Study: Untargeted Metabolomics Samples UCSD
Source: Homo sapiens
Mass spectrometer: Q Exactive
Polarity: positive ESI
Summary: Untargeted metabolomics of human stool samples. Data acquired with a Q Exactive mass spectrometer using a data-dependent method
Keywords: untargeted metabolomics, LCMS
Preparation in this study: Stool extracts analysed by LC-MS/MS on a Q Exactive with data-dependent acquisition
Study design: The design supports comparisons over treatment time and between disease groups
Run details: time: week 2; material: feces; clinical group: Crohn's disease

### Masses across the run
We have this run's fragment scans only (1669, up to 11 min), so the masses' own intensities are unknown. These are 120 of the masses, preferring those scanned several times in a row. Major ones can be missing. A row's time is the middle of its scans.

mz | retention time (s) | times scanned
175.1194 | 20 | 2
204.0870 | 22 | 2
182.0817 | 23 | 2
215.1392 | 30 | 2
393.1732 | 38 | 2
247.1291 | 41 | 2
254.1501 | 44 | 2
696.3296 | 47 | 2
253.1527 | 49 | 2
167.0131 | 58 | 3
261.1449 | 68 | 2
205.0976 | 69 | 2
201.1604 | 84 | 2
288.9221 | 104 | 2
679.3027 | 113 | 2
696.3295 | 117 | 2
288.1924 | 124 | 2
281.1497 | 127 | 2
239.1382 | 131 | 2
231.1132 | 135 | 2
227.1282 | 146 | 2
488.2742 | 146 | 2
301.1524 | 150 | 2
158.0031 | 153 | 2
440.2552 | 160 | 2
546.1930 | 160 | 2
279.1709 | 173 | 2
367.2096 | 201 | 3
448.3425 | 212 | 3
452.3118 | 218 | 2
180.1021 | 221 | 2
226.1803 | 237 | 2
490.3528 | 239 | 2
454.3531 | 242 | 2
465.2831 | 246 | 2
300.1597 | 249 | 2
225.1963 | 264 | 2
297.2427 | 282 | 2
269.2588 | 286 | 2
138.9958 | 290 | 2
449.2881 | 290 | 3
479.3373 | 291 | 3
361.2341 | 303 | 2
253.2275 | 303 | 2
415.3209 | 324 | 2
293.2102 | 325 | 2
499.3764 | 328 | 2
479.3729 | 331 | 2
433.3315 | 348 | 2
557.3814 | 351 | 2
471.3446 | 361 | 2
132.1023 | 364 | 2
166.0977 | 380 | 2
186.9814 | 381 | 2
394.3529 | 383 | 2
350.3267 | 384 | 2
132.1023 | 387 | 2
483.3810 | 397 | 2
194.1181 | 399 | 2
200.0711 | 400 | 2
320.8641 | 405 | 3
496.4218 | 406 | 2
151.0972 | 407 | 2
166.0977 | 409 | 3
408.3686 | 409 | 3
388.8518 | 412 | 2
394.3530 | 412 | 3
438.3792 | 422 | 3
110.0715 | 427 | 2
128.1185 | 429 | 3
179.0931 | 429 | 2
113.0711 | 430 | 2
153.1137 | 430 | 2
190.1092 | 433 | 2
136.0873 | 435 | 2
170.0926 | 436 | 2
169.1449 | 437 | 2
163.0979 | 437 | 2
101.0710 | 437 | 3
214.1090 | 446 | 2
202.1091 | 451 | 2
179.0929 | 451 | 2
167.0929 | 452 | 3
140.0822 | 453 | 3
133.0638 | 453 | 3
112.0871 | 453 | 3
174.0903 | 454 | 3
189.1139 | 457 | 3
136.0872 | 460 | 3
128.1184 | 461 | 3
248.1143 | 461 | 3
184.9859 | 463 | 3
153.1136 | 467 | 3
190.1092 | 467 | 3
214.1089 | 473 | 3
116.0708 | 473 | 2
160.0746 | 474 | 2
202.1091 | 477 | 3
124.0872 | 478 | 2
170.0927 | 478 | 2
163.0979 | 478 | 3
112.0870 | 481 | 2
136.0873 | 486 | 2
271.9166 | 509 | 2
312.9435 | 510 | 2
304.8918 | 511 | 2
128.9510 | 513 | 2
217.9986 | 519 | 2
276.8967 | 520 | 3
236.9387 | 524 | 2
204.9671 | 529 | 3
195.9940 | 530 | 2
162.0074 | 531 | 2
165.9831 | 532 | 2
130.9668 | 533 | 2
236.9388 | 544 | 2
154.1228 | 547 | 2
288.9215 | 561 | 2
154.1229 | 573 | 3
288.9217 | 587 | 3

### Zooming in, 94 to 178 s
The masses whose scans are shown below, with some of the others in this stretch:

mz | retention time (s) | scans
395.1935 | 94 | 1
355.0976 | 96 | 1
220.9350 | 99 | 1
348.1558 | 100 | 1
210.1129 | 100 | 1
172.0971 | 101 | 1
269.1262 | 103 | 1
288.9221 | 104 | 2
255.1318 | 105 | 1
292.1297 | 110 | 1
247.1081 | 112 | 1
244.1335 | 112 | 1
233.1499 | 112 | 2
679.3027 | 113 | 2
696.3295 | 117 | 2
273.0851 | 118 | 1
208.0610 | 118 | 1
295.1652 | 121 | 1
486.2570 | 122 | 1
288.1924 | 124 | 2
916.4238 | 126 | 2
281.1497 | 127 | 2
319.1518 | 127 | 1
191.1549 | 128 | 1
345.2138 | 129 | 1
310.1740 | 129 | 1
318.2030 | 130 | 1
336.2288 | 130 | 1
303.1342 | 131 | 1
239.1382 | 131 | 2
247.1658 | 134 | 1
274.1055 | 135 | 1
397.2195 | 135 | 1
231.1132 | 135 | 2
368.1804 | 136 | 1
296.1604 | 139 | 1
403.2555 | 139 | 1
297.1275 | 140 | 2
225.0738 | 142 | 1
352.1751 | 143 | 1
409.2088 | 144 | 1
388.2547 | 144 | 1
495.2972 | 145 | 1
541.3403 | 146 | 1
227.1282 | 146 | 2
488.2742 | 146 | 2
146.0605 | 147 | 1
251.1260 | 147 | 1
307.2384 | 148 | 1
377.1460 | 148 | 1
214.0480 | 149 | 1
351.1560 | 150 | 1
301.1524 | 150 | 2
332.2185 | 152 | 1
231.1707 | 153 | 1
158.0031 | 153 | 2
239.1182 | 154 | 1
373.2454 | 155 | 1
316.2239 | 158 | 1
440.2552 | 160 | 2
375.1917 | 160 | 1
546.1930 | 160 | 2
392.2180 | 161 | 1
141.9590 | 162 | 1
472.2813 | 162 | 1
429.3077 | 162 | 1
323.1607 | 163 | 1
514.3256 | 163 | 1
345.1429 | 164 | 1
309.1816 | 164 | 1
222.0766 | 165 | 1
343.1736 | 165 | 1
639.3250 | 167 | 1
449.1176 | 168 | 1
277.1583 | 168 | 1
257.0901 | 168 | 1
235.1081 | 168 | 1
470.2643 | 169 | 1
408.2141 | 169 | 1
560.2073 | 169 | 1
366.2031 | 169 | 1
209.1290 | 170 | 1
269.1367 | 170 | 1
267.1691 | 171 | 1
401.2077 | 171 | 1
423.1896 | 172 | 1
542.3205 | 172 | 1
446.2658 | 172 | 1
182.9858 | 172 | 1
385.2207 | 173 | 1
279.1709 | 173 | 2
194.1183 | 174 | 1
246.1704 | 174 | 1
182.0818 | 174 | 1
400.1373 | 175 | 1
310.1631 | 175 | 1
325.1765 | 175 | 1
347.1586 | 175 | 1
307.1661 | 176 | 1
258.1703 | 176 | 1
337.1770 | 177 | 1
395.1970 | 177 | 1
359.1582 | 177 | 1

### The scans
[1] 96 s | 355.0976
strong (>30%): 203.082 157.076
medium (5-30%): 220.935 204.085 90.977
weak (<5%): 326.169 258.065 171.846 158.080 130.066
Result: Low-mass fragments fit 157.076 C10H9N2+. Formula candidates: C16H15N6O2S+ 0.13.

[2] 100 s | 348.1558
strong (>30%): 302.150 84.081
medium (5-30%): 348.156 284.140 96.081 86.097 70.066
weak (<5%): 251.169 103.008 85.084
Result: Tentative composition C17H22N3O5+. This ion alone may not settle the call.
Peak assignments:
348.156 C17H22N3O5+ (precursor)
302.150 C16H20N3O3+ (loss of CH2O2)
284.140 C16H18N3O2+ (loss of CH2O2 + H2O)
96.081 C6H10N+
86.097 C5H12N+
84.081 C5H10N+
70.066 C4H8N+

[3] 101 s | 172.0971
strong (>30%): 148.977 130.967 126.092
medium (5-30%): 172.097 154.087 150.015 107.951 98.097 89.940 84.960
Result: Likely formula C8H13NO3 ([M+H]+, ion C8H14NO3+).
Peak assignments:
172.097 C8H14NO3+ (precursor)
154.087 C8H12NO2+ (loss of H2O)
126.092 C7H12NO+ (loss of CH2O2)
98.097 C6H12N+ (loss of C2H2O3)

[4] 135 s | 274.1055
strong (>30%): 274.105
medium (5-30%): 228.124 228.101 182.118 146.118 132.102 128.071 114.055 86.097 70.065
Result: Likely formula C13H17NO4 ([M+Na]+, ion C13H17NNaO4+). This ion alone may not settle the call.
Peak assignments:
274.105 C13H17NNaO4+ (precursor)
228.101 C12H15NNaO2+ (loss of CH2O2)
182.118 C10H16NO2+ (loss of C3HNaO2)
132.102 C6H14NO2+ (loss of C7H3NaO2)
128.071 C6H10NO2+ (loss of C7H7NaO2)
114.055 C5H8NO2+ (loss of C8H9NaO2)
86.097 C5H12N+ (loss of C8H5NaO4)
70.065 C4H8N+

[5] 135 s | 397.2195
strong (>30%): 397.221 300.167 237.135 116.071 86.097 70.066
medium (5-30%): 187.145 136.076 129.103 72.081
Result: Low-mass fragments fit 136.076 C8H10NO+, 129.103 C6H13N2O+, 116.071 C5H10NO2+, 86.097 C5H12N+, 72.081 C4H10N+, 70.066 C4H8N+. Often a marker: 136.076 (tyrosine immonium), 86.097 (leucine or isoleucine immonium), 70.066 (proline immonium); isomers are possible. Formula candidates: C17H29N6O5+ 0.26.

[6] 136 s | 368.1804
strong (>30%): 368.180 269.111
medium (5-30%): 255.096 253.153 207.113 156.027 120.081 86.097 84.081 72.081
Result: Low-mass fragments fit 120.081 C8H10N+, 86.097 C5H12N+, 84.081 C5H10N+, 72.081 C4H10N+. Often a marker: 120.081 (phenylalanine immonium), 86.097 (leucine or isoleucine immonium), 84.081 (lysine or pipecolate immonium); isomers are possible.

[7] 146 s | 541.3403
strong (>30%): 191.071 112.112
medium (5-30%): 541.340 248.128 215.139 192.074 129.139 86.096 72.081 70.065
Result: Likely formula C30H44N4O5 ([M+H]+, ion C30H45N4O5+).
Peak assignments:
541.340 C30H45N4O5+ (precursor)
248.128 C14H18NO3+
215.139 C10H19N2O3+
191.071 C11H11O3+
129.139 C7H17N2+
112.112 C7H14N+
86.096 C5H12N+
72.081 C4H10N+
70.065 C4H8N+

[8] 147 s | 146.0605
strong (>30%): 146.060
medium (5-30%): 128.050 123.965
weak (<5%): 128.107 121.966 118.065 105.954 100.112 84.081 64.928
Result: Ion formula C9H8NO+; adduct and structure open. May be an in-source fragment.

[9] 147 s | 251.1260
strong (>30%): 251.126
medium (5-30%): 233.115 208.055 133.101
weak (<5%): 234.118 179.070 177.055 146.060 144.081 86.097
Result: Neutral losses: H2O to 233.115. Low-mass fragments fit 144.081 C10H10N+, 86.097 C5H12N+.

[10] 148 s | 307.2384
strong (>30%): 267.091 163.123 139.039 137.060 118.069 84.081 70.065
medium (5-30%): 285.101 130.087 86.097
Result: Low-mass fragments fit 163.123 C10H15N2+, 137.060 C8H9O2+, 130.087 C6H12NO2+, 86.097 C5H12N+, 84.081 C5H10N+, 70.065 C4H8N+. Often a marker: 84.081 (lysine or pipecolate immonium), 70.065 (proline immonium); isomers are possible.

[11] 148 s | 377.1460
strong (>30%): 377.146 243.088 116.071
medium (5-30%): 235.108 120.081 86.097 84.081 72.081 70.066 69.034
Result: Likely Riboflavin, Cc1cc2nc3c(=O)[nH]c(=O)nc-3n(CC(O)C(O)C(O)CO)c2cc1C (C17H20N4O6, [M+H]+). Class: Pteridines and derivatives.
Peak assignments:
377.146 C17H21N4O6+ (precursor)
243.088 C12H11N4O2+ (*n1c2nc(=O)[nH]c(=O)c-2nc2cc(C)c(C)cc21)
235.108 C12H15N2O3+ (loss of C5H6N2O3)
120.081 C8H10N+
116.071 C5H10NO2+
86.097 C5H12N+
84.081 C5H10N+
72.081 C4H10N+
70.066 C4H8N+
69.034 C4H5O+
Chance of each structure for C17H20N4O6 [M+H]+:
Riboflavin, Cc1cc2nc3c(=O)[nH]c(=O)nc-3n(CC(O)C(O)C(O)CO)c2cc1C 71%
Cc1cc2nc3[nH]c(=O)n(CC(O)C(O)C(O)CO)c(=O)c3nc2cc1C 10%
Cc1cc2nc(-c3nnco3)c(=O)n(CC(O)C(O)C(O)CO)c2cc1C 7%
Cc1cccc2c1nc1c(=O)n(C)c(=O)nc-1n2CC(O)C(O)C(O)CO 4%
not listed 8%

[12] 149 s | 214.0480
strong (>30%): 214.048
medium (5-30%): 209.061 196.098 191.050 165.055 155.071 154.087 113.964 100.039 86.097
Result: Tentative composition C10H9NNaO3+. The call may need more than this one scan.

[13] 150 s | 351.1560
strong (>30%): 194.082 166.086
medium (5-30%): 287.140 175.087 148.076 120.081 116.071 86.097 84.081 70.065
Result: Tentative composition C17H23N2O6+. A better scan would help confirm this.
Peak assignments:
287.140 C16H19N2O3+ (loss of CH2O2 + H2O)
194.082 C10H12NO3+ (loss of C7H11NO3)
175.087 C10H11N2O+ (loss of C7H12O5)
166.086 C9H12NO2+ (loss of C8H11NO4)
148.076 C9H10NO+
120.081 C8H10N+
116.071 C5H10NO2+
86.097 C5H12N+
84.081 C5H10N+
70.065 C4H8N+

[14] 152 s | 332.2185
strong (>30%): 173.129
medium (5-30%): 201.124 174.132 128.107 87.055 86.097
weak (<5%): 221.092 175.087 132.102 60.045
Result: Likely formula C15H29N3O5 ([M+H]+, ion C15H30N3O5+).
Peak assignments:
201.124 C9H17N2O3+ (loss of C6H13NO2)
173.129 C8H17N2O2+ (loss of C7H13NO3)
128.107 C7H14NO+
87.055 C3H7N2O+
86.097 C5H12N+
60.045 C2H6NO+
Chance of each structure for C15H29N3O5 [M+H]+:
Ser-Ile-Ile, CCC(C)C(NC(=O)C(NC(=O)C(N)CO)C(C)CC)C(=O)O 16%
Ser-Ile-Leu, CCC(C)C(NC(=O)C(N)CO)C(=O)NC(CC(C)C)C(=O)O 10%
Ser-Leu-Leu, CC(C)CC(NC(=O)C(CC(C)C)NC(=O)C(N)CO)C(=O)O 4%
Ser-Leu-Ile, CCC(C)C(NC(=O)C(CC(C)C)NC(=O)C(N)CO)C(=O)O 4%
not listed 66%

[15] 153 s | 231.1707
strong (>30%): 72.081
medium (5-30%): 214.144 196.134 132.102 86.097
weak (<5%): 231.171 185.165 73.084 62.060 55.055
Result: Likely formula C11H22N2O3 ([M+H]+, ion C11H23N2O3+). Class: Carboxylic acids and derivatives.
Peak assignments:
231.171 C11H23N2O3+ (precursor)
214.144 C11H20NO3+ (loss of NH3)
196.134 C11H18NO2+ (loss of H2O + NH3)
132.102 C6H14NO2+ (loss of C5H9NO)
86.097 C5H12N+ (loss of C6H11NO3)
72.081 C4H10N+ (loss of C7H13NO3)
55.055 C4H7+ (loss of C7H16N2O3)
Chance of each structure for C11H22N2O3 [M+H]+:
Valylleucine, CC(C)CC(NC(=O)C(N)C(C)C)C(=O)O 17%
ValylIsoleucine, CCC(C)C(NC(=O)C(N)C(C)C)C(=O)O 11%
not listed 72%

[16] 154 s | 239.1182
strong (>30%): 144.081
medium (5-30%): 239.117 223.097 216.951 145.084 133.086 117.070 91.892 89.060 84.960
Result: Low-mass fragments fit 144.081 C10H10N+, 117.070 C9H9+.

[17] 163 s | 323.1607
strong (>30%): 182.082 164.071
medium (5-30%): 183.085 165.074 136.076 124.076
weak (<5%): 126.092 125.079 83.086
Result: Tentative composition C16H23N2O5+.
Peak assignments:
182.082 C9H12NO3+ (loss of C7H11NO2)
164.071 C9H10NO2+ (loss of C7H13NO3)
136.076 C8H10NO+ (loss of C8H13NO4)
124.076 C7H10NO+ (loss of C9H13NO4)

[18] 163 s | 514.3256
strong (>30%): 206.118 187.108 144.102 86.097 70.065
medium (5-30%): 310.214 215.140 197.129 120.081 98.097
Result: Tentative composition C24H44N5O7+.
Peak assignments:
215.140 C10H19N2O3+
206.118 C12H16NO2+
197.129 C10H17N2O2+
187.108 C8H15N2O3+
144.102 C7H14NO2+
120.081 C8H10N+
98.097 C6H12N+
86.097 C5H12N+
70.065 C4H8N+

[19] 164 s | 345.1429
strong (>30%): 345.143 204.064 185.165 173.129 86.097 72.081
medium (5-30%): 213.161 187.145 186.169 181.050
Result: Tentative composition C16H22N2NaO5+. This ion alone may not settle the call.
Peak assignments:
345.143 C16H22N2NaO5+ (precursor)
204.064 C9H11NNaO3+ (loss of C7H11NO2)
187.145 C9H19N2O2+ (loss of C7H3NaO3)
181.050 C9H9O4+ (loss of C7H13N2NaO)
173.129 C8H17N2O2+ (loss of C8H5NaO3)
86.097 C5H12N+
72.081 C4H10N+

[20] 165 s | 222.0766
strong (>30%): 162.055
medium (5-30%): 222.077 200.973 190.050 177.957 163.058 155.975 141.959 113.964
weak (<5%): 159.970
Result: Likely formula C11H11NO4 ([M+H]+, ion C11H12NO4+).
Peak assignments:
222.077 C11H12NO4+ (precursor)
190.050 C10H8NO3+ (loss of CH4O)
162.055 C9H8NO2+ (loss of C2H4O2)

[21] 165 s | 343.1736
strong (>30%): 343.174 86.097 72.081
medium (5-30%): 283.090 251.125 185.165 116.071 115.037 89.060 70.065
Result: Tentative composition C20H24NO4+. The selected precursor is its M+1 isotope peak.

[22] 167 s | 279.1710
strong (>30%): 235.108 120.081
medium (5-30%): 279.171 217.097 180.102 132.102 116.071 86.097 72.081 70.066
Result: Likely formula C15H22N2O3 ([M+H]+, ion C15H23N2O3+). Class: Carboxylic acids and derivatives.
Peak assignments:
279.171 C15H23N2O3+ (precursor)
235.108 C12H15N2O3+ (loss of C3H8)
217.097 C12H13N2O2+
180.102 C10H14NO2+ (loss of C5H9NO)
132.102 C6H14NO2+ (loss of C9H9NO)
120.081 C8H10N+ (loss of C7H13NO3)
116.071 C5H10NO2+ (loss of C10H13NO)
86.097 C5H12N+ (loss of C10H11NO3)
72.081 C4H10N+
70.066 C4H8N+
Chance of each structure for C15H22N2O3 [M+H]+:
COC(=O)C(Cc1ccccc1)NC(=O)C(N)C(C)C 20%
not listed 80%

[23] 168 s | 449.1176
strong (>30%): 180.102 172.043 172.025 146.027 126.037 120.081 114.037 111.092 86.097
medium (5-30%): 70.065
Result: Low-mass fragments fit 120.081 C8H10N+, 111.092 C6H11N2+, 86.097 C5H12N+, 70.065 C4H8N+. Often a marker: 120.081 (phenylalanine immonium), 86.097 (leucine or isoleucine immonium), 70.065 (proline immonium); isomers are possible. Formula candidates: C24H21N2O5S+ 0.22.

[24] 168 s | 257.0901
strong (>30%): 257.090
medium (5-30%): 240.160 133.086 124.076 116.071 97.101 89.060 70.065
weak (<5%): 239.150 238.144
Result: Likely formula C12H14N2O3 ([M+Na]+, ion C12H14N2NaO3+). This ion alone may not settle the call.
Peak assignments:
257.090 C12H14N2NaO3+ (precursor)
124.076 C7H10NO+ (loss of C5H4NNaO2)
116.071 C5H10NO2+ (loss of C7H4NNaO)
70.065 C4H8N+ (loss of C8H6NNaO3)

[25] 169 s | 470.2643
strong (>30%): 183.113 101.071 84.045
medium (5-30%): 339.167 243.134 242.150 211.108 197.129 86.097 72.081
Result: Tentative composition C26H36N3O5+. A better scan would help confirm this.
Peak assignments:
243.134 C11H19N2O4+
242.150 C11H20N3O3+
211.108 C10H15N2O3+
197.129 C10H17N2O2+
183.113 C9H15N2O2+
101.071 C4H9N2O+
86.097 C5H12N+
84.045 C4H6NO+
72.081 C4H10N+

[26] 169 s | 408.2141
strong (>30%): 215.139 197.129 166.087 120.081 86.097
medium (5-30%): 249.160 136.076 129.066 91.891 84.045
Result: Tentatively Glu-Ile-Phe, CCC(C)C(NC(=O)C(N)CCC(=O)O)C(=O)NC(Cc1ccccc1)C(=O)O or a related isomer (C20H29N3O6, [M+H]+).
Peak assignments:
249.160 C14H21N2O2+ (loss of C6H9NO4)
215.139 C10H19N2O3+ (loss of C10H11NO3)
197.129 C10H17N2O2+
166.087 C9H12NO2+
136.076 C8H10NO+
129.066 C5H9N2O2+
120.081 C8H10N+
86.097 C5H12N+
84.045 C4H6NO+

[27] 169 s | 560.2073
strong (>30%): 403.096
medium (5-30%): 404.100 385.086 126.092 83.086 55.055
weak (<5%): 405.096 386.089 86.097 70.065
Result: Low-mass fragments fit 126.092 C7H12NO+, 83.086 C6H11+, 55.055 C4H7+.

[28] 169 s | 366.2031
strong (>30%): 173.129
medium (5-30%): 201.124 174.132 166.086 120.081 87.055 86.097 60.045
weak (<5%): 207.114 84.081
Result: Tentatively Ser-Leu-Phe, CC(C)CC(NC(=O)C(N)CO)C(=O)NC(Cc1ccccc1)C(=O)O or a related isomer (C18H27N3O5, [M+H]+).
Peak assignments:
201.124 C9H17N2O3+ (loss of C9H11NO2)
173.129 C8H17N2O2+ (loss of C10H11NO3)
166.086 C9H12NO2+
120.081 C8H10N+
87.055 C3H7N2O+
86.097 C5H12N+
60.045 C2H6NO+
Chance of each structure for C18H27N3O5 [M+H]+:
Ser-Leu-Phe, CC(C)CC(NC(=O)C(N)CO)C(=O)NC(Cc1ccccc1)C(=O)O 26%
Ser-Ile-Phe, CCC(C)C(NC(=O)C(N)CO)C(=O)NC(Cc1ccccc1)C(=O)O 7%
not listed 67%

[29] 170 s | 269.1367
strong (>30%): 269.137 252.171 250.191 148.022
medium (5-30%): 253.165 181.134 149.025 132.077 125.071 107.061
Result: Low-mass fragments fit 125.071 C6H9N2O+, 107.061 C6H7N2+.

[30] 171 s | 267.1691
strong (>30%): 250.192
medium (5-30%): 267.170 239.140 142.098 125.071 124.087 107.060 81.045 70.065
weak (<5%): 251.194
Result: Low-mass fragments fit 125.071 C6H9N2O+, 107.060 C6H7N2+, 81.045 C4H5N2+, 70.065 C4H8N+.

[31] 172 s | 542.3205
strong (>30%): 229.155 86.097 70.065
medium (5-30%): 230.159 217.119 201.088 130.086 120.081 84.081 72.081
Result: Likely formula C25H43N5O8 ([M+H]+, ion C25H44N5O8+).
Peak assignments:
229.155 C11H21N2O3+
217.119 C9H17N2O4+
201.088 C8H13N2O4+
130.086 C6H12NO2+
120.081 C8H10N+
86.097 C5H12N+
84.081 C5H10N+
72.081 C4H10N+
70.065 C4H8N+

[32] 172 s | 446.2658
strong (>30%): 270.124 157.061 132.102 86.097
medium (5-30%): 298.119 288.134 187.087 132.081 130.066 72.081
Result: Low-mass fragments fit 157.061 C6H9N2O3+, 132.102 C6H14NO2+, 132.081 C9H10N+, 130.066 C9H8N+, 86.097 C5H12N+, 72.081 C4H10N+. Often a marker: 130.066 (indole methylene), 86.097 (leucine or isoleucine immonium); isomers are possible. Formula candidates: C24H36N3O5+ 0.30.

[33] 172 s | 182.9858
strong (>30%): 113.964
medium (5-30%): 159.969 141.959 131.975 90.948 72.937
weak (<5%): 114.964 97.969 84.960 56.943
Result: Reads as inorganic or metal-containing ion.

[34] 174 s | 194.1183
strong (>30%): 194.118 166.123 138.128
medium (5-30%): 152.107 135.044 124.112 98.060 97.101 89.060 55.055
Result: Tentative composition C11H16NO2+. A better scan would help confirm this.
Peak assignments:
194.118 C11H16NO2+ (precursor)
166.123 C10H16NO+ (loss of CO)
152.107 C9H14NO+ (loss of C2H2O)
138.128 C9H16N+ (loss of C2O2)
135.044 C8H7O2+ (loss of C3H9N)
124.112 C8H14N+ (loss of C3H2O2)
98.060 C5H8NO+ (loss of C6H8O)
97.101 C7H13+ (loss of C4H3NO2)
55.055 C4H7+ (loss of C7H9NO2)

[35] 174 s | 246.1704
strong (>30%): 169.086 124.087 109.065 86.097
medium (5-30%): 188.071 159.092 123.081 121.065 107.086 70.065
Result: Tentative composition C12H24NO4+.
Peak assignments:
169.086 C9H13O3+
123.081 C8H11O+
121.065 C8H9O+
109.065 C7H9O+
107.086 C8H11+
86.097 C5H12N+ (loss of C7H12O4)
70.065 C4H8N+ (loss of C8H16O4)

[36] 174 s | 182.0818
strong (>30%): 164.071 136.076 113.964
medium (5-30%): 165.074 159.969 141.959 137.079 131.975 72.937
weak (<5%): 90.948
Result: Tentative composition C9H12NO3+.
Peak assignments:
164.071 C9H10NO2+ (loss of H2O)
136.076 C8H10NO+ (loss of CH2O2)
Chance of each structure for C9H11NO3 [M+H]+:
Tyrosine, NC(Cc1ccc(O)cc1)C(=O)O 12%
not listed 88%

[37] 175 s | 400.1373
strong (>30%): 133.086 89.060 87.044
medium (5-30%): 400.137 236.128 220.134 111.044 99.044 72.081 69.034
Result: Formula candidates: C14H27NO10P+ 0.72; C19H23NNaO7+ 0.19. Assuming C14H27NO10P+: assigned ions: 236.128 C13H18NO3+, 220.134 C13H18NO2+, 133.086 C6H13O3+, 111.044 C6H7O2+, 99.044 C5H7O2+, 89.060 C4H9O2+, 87.044 C4H7O2+, 72.081 C4H10N+, 69.034 C4H5O+.

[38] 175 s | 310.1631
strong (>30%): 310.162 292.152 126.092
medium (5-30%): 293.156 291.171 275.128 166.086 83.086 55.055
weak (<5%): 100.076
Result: Likely formula C14H25NO5 ([M+Na]+, ion C14H25NNaO5+). This ion alone may not settle the call.
Peak assignments:
310.162 C14H25NNaO5+ (precursor)
292.152 C14H23NNaO4+ (loss of H2O)
166.086 C9H12NO2+
126.092 C7H12NO+ (loss of C7H13NaO4)
100.076 C5H10NO+
83.086 C6H11+
55.055 C4H7+

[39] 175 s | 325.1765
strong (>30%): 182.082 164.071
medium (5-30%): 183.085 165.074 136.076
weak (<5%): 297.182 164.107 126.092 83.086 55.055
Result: Tentative composition C16H25N2O5+. This ion alone may not settle the call.
Peak assignments:
182.082 C9H12NO3+ (loss of C7H13NO2)
164.071 C9H10NO2+ (loss of C7H15NO3)
136.076 C8H10NO+ (loss of C8H15NO4)
126.092 C7H12NO+ (loss of C9H13NO4)

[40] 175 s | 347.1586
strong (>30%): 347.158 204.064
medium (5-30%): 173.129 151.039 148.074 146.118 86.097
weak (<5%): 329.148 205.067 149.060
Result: Low-mass fragments fit 173.129 C8H17N2O2+, 146.118 C7H16NO2+, 86.097 C5H12N+. Often a marker: 86.097 (leucine or isoleucine immonium); isomers are possible. Formula candidates: C16H24N2NaO5+ 0.11.

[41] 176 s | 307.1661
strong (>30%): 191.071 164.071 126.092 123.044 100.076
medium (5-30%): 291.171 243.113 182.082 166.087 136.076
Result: Tentative composition C16H23N2O4+.
Peak assignments:
243.113 C14H15N2O2+
191.071 C11H11O3+ (loss of C5H12N2O)
182.082 C9H12NO3+ (loss of C7H11NO)
166.087 C9H12NO2+ (loss of C7H11NO2)
164.071 C9H10NO2+ (loss of C7H13NO2)
136.076 C8H10NO+ (loss of C8H13NO3)
126.092 C7H12NO+ (loss of C9H11NO3)
123.044 C7H7O2+ (loss of C9H16N2O2)
100.076 C5H10NO+

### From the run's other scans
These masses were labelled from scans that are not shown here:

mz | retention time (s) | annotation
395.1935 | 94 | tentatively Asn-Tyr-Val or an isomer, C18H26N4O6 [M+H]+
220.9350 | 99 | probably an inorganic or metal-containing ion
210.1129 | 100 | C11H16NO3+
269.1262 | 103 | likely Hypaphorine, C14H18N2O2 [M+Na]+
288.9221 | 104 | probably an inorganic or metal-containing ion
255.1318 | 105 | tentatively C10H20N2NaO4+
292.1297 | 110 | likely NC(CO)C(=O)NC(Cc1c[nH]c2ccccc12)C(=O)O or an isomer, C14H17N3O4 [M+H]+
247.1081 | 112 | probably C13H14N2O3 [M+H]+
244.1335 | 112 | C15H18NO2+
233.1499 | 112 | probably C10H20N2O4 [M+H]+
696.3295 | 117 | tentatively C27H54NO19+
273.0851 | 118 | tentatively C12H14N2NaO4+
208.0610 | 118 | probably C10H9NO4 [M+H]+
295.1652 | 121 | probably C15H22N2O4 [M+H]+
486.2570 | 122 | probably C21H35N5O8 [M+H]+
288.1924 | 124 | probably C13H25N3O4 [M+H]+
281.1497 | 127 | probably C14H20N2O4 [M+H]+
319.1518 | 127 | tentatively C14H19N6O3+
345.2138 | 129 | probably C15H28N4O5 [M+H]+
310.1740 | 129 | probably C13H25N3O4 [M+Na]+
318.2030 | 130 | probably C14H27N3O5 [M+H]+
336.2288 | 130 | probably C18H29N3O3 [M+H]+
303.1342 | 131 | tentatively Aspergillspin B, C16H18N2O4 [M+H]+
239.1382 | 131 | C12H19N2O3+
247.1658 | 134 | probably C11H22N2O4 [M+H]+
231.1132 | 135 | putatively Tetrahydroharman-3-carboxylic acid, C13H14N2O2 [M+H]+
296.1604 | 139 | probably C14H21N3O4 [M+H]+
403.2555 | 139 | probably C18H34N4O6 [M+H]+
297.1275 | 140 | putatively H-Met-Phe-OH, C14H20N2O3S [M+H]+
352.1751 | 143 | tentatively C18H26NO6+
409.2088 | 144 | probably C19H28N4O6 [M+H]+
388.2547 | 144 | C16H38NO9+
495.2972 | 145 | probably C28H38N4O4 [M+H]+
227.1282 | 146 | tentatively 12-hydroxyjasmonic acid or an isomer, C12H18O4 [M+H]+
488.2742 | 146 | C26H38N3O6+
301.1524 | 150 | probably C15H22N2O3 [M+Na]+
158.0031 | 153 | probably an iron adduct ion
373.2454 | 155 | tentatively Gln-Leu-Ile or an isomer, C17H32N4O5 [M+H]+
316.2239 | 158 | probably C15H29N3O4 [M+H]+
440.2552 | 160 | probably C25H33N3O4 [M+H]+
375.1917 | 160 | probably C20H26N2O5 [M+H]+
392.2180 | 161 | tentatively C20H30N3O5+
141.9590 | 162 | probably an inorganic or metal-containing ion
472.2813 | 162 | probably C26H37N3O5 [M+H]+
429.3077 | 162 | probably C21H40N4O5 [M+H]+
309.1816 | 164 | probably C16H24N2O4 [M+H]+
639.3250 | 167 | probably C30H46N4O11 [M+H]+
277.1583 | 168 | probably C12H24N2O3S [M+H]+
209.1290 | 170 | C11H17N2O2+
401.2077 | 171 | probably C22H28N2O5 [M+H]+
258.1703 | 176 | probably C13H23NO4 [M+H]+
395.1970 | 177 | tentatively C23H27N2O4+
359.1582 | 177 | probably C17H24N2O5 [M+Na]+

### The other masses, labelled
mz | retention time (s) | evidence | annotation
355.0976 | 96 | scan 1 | unlabelled
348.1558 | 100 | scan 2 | tentatively C17H22N3O5+
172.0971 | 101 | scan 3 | probably C8H13NO3 [M+H]+
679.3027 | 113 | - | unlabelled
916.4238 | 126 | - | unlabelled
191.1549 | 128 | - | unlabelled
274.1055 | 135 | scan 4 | probably C13H17NO4 [M+Na]+
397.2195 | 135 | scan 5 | unlabelled
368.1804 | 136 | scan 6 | unlabelled
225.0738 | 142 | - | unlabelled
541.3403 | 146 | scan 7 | probably C30H44N4O5 [M+H]+
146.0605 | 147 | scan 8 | probably C9H8NO+
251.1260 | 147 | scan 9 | unlabelled
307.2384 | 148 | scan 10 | unlabelled
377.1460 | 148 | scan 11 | likely Riboflavin, C17H20N4O6 [M+H]+
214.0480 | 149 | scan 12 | tentatively C10H9NNaO3+
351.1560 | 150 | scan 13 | tentatively C17H23N2O6+
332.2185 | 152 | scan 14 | probably C15H29N3O5 [M+H]+
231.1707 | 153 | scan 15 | probably C11H22N2O3 [M+H]+
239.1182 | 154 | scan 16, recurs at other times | unlabelled (perhaps background, or a peak's tail)
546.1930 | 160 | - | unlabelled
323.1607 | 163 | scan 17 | tentatively C16H23N2O5+
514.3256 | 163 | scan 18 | tentatively C24H44N5O7+
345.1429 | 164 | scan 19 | tentatively C16H22N2NaO5+
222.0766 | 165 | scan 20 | probably C11H11NO4 [M+H]+
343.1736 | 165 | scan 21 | perhaps an isotope peak of C20H24NO4+
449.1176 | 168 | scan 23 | unlabelled
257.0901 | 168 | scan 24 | probably C12H14N2O3 [M+Na]+
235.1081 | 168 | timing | probably [M+H]+ of the molecule that gives 257.0901 (C12H14N2O3)
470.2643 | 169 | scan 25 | tentatively C26H36N3O5+
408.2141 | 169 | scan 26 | tentatively Glu-Ile-Phe or an isomer, C20H29N3O6 [M+H]+
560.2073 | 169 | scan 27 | unlabelled
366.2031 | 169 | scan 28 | tentatively Ser-Leu-Phe or an isomer, C18H27N3O5 [M+H]+
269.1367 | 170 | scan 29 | unlabelled
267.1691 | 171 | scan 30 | unlabelled
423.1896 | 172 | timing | probably [M+Na]+ of the molecule that gives 401.2077 (C22H28N2O5)
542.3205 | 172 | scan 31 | probably C25H43N5O8 [M+H]+
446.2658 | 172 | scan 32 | unlabelled
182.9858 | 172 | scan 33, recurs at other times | probably an inorganic or metal-containing ion (perhaps background, or a peak's tail)
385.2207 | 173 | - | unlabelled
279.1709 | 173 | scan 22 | probably C15H22N2O3 [M+H]+
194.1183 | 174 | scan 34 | tentatively C11H16NO2+
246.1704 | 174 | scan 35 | tentatively C12H24NO4+
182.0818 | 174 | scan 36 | tentatively C9H12NO3+
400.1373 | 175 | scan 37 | unlabelled
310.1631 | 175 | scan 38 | probably C14H25NO5 [M+Na]+
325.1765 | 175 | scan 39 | tentatively C16H25N2O5+
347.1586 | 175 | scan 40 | unlabelled
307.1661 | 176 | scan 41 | tentatively C16H23N2O4+
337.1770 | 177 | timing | probably [M+H]+ of the molecule that gives 359.1582 (C17H24N2O5)

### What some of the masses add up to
- At 168 s, 2 masses probably come from one molecule, C12H14N2O3: 257.0901 [M+Na]+ and 235.1081 [M+H]+.
- At 171 s, 2 masses probably come from one molecule, C22H28N2O5: 401.2077 [M+H]+ and 423.1896 [M+Na]+.
- At 177 s, 2 masses probably come from one molecule, C17H24N2O5: 359.1582 [M+Na]+ and 337.1770 [M+H]+.